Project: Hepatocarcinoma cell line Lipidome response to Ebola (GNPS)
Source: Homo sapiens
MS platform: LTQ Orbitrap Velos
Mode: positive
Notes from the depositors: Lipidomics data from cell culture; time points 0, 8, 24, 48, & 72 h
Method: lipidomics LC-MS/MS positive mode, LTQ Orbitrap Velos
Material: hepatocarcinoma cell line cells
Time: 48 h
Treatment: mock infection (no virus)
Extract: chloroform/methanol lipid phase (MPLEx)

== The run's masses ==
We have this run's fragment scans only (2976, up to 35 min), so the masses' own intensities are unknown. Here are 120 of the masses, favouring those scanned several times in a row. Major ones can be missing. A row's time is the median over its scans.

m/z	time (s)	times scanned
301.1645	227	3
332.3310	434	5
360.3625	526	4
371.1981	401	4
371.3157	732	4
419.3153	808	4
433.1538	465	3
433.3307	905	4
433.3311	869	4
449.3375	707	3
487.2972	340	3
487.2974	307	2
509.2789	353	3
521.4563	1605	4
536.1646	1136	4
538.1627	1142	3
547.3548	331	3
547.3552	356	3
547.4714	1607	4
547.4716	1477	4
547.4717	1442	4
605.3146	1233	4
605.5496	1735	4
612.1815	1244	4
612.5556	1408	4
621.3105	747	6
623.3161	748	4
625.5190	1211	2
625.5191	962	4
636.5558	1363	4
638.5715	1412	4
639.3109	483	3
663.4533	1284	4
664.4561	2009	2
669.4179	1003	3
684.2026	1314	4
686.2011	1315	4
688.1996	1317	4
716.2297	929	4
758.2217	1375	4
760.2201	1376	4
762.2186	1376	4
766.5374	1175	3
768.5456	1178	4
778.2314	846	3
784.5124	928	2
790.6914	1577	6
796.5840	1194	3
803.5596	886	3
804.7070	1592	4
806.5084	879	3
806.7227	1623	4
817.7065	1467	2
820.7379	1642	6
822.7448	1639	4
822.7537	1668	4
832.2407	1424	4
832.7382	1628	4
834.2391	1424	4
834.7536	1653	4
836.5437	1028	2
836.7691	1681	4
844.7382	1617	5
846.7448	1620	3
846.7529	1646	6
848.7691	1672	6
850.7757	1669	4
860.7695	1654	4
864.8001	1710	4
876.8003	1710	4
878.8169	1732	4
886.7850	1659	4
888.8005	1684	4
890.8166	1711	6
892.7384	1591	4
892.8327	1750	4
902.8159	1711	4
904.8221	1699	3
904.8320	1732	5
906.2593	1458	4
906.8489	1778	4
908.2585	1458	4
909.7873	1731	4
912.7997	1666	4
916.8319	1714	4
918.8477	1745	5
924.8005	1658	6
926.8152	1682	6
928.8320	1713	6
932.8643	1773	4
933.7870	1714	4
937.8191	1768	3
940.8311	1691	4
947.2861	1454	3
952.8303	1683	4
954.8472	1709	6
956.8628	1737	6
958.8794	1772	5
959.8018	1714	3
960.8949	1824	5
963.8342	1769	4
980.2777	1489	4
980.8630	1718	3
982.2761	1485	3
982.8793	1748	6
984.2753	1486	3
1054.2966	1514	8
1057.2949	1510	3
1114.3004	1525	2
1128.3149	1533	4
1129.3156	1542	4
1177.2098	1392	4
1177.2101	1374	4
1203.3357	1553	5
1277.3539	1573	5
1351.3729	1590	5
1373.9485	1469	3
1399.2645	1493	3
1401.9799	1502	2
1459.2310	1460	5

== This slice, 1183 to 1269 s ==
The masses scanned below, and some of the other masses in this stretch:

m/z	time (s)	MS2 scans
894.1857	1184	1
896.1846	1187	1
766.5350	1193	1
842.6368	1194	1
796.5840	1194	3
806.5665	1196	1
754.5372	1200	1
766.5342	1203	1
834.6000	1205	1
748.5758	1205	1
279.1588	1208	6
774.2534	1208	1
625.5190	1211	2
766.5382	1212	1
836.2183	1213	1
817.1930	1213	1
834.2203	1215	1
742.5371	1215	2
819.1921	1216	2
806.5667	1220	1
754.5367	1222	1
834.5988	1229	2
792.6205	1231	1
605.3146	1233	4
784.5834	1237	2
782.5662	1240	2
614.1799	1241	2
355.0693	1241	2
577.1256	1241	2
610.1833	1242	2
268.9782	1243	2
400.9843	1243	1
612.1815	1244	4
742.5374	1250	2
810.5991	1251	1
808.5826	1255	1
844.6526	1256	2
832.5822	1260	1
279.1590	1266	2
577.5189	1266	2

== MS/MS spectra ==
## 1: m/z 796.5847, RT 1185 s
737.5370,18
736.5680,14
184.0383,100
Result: Ion formula probably C45H83NO8P+. A better scan would help confirm this.

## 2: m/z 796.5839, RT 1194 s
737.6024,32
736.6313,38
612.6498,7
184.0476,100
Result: Ion formula probably C45H83NO8P+. A better scan would help confirm this. Some main peaks are unassigned, so the spectrum may be mixed.

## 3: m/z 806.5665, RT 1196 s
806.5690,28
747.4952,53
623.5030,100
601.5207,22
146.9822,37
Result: Ion formula probably C44H82NNaO8P+.
Peak assignments: 146.9822: C2H5NaO4P+; 601.5207: C39H69O4+; 747.4952: C41H73NaO8P+ (loss of C3H9N); 806.5690: C44H82NNaO8P+ precursor

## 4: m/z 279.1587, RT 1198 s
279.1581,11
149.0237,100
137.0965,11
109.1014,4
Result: Tentatively Dibutyl phthalate, CCCCOC(=O)c1ccccc1C(=O)OCCCC or a related isomer (C16H22O4, [M+H]+). Likely class: Benzene and substituted derivatives.
Peak assignments: 109.1014: C8H13+ (loss of C8H10O4); 137.0965: C9H13O+ (loss of C7H10O3); 149.0237: C8H5O3+ (loss of C8H18O); 279.1581: C16H23O4+ precursor

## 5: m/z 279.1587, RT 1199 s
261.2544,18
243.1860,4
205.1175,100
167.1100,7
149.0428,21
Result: Ion formula probably C16H23O4+. Some main peaks are unassigned, so the spectrum may be mixed.

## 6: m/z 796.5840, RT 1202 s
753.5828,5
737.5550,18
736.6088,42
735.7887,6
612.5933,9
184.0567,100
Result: Ion formula probably C45H83NO8P+. A better scan would help confirm this.

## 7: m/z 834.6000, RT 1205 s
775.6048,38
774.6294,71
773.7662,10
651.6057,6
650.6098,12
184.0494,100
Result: Tentatively the lipid PC 40:6 (C48H84NO8P, [M+H]+).

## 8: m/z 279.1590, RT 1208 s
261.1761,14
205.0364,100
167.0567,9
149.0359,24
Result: The ion is C16H23O4+. A better scan would help confirm this. Some main peaks are unassigned, so the spectrum may be mixed.

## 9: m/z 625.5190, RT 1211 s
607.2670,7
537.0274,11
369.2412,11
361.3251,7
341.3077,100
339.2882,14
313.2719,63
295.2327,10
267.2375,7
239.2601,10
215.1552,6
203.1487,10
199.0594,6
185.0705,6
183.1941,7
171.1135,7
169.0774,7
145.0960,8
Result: Ion formula probably C41H69O4+. A better scan would help confirm this.

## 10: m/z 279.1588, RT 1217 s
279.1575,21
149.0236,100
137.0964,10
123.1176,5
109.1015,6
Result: Tentatively Dibutyl phthalate, CCCCOC(=O)c1ccccc1C(=O)OCCCC or a related isomer (C16H22O4, [M+H]+).
Peak assignments: 109.1015: C8H13+ (loss of C8H10O4); 123.1176: C9H15+ (loss of C7H8O4); 137.0964: C9H13O+ (loss of C7H10O3); 149.0236: C8H5O3+ (loss of C8H18O); 279.1575: C16H23O4+ precursor

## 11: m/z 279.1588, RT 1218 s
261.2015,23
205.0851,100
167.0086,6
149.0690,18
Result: The ion is C16H23O4+. A better scan would help confirm this.

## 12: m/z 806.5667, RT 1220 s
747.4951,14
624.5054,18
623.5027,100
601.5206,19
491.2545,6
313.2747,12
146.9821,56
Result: Ion formula probably C44H82NNaO8P+.
Peak assignments: 146.9821: C2H5NaO4P+; 313.2747: C19H37O3+; 491.2545: C25H41NaO6P+; 601.5206: C39H69O4+; 747.4951: C41H73NaO8P+ (loss of C3H9N)

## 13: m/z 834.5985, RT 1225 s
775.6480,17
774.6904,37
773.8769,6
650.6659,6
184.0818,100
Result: Ion formula probably C48H85NO8P+. A better scan would help confirm this.

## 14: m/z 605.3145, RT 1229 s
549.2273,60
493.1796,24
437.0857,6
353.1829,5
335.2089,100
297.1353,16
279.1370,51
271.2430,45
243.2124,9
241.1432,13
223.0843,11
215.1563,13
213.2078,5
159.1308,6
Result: The ion is C33H51O6P2+. A better scan would help confirm this.

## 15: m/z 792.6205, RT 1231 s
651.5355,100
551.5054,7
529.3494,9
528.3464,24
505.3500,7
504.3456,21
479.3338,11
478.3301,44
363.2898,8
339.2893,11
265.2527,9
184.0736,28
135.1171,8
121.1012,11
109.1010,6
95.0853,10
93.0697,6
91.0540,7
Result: Small ions: 135.1171 C10H15+, 121.1012 C9H13+, 109.1010 C8H13+, 95.0853 C7H11+, 93.0697 C7H9+, 91.0540 C7H7+. Formula: undetermined. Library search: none.

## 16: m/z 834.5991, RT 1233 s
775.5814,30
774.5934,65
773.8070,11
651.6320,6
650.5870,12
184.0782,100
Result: The ion is C48H85NO8P+. Some main peaks are unassigned, so the spectrum may be mixed.

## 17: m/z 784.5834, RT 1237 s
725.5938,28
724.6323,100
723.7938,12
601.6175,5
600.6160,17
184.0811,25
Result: Ion formula probably C44H83NO8P+. A better scan would help confirm this. Some main peaks are unassigned, so the spectrum may be mixed.

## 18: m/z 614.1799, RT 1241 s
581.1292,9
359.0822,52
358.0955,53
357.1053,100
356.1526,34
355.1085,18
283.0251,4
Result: Candidate ion formulas, none certain: C29H32N3O10S+ 0.31. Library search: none.

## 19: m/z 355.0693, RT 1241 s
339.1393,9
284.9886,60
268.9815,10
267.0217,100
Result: Likely siloxane background ion. A better scan would help confirm this.

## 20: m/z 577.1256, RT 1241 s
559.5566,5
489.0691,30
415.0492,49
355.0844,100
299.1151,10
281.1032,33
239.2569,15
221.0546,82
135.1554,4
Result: Likely siloxane background ion. A better scan would help confirm this.

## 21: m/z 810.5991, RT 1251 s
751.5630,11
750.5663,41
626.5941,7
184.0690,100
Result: Ion formula probably C46H85NO8P+.

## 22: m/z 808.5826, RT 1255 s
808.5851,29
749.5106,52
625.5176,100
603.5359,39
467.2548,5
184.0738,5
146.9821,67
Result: Ion formula probably C44H84NNaO8P+.
Peak assignments: 146.9821: C2H5NaO4P+; 467.2548: C23H41NaO6P+; 603.5359: C39H71O4+; 749.5106: C41H75NaO8P+ (loss of C3H9N); 808.5851: C44H84NNaO8P+ precursor

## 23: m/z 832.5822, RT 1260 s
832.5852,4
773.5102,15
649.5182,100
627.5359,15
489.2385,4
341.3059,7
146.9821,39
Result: Tentatively the lipid PC 38:4 (C46H84NO8P, [M+Na]+).
Peak assignments: 146.9821: C2H5NaO4P+; 341.3059: C21H41O3+; 489.2385: C25H39NaO6P+; 627.5359: C41H71O4+; 773.5102: C43H75NaO8P+ (loss of C3H9N); 832.5852: C46H84NNaO8P+ precursor

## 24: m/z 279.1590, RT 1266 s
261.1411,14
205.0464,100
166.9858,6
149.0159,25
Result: The ion is C16H23O4+. A better scan would help confirm this. Some main peaks are unassigned, so the spectrum may be mixed.

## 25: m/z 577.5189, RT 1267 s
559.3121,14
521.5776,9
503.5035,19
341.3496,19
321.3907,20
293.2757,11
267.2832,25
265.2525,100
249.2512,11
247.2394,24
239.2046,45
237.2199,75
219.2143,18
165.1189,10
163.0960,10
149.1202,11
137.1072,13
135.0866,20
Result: The ion is C37H69O4+.

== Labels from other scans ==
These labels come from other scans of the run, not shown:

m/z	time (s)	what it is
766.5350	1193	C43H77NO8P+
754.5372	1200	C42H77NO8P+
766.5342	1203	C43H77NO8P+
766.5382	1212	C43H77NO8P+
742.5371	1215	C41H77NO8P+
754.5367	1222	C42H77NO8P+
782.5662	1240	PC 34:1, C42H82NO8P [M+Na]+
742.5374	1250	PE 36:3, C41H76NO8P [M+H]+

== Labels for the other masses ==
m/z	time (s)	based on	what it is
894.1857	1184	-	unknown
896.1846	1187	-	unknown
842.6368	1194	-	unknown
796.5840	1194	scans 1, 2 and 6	tentatively C45H83NO8P+
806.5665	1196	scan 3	tentatively C44H82NNaO8P+
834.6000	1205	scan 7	tentatively PC 40:6, C48H84NO8P [M+H]+
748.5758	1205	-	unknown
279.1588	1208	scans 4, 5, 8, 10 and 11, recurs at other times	tentatively Dibutyl phthalate or an isomer, C16H22O4 [M+H]+, usually a lab contaminant (perhaps background, or a peak's tail)
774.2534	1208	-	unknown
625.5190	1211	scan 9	tentatively C41H69O4+
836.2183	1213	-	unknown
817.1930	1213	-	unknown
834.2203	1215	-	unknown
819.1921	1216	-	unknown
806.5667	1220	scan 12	tentatively C44H82NNaO8P+
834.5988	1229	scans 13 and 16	tentatively C48H85NO8P+
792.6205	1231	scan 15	unknown
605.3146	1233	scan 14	probably C33H51O6P2+
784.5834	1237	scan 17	tentatively C44H83NO8P+ (the spectrum may be mixed)
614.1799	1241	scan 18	unknown
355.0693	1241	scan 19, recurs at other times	probably a siloxane background ion (perhaps background, or a peak's tail)
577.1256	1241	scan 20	probably a siloxane background ion
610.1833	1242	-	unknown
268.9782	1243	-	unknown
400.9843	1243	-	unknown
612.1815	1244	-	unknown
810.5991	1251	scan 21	tentatively C46H85NO8P+
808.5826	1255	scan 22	tentatively C44H84NNaO8P+
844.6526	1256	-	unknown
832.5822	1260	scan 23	tentatively PC 38:4, C46H84NO8P [M+Na]+
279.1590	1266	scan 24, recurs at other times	probably C16H23O4+ (the spectrum may be mixed) (perhaps background, or a peak's tail)
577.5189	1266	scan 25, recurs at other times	probably C37H69O4+ (perhaps background, or a peak's tail)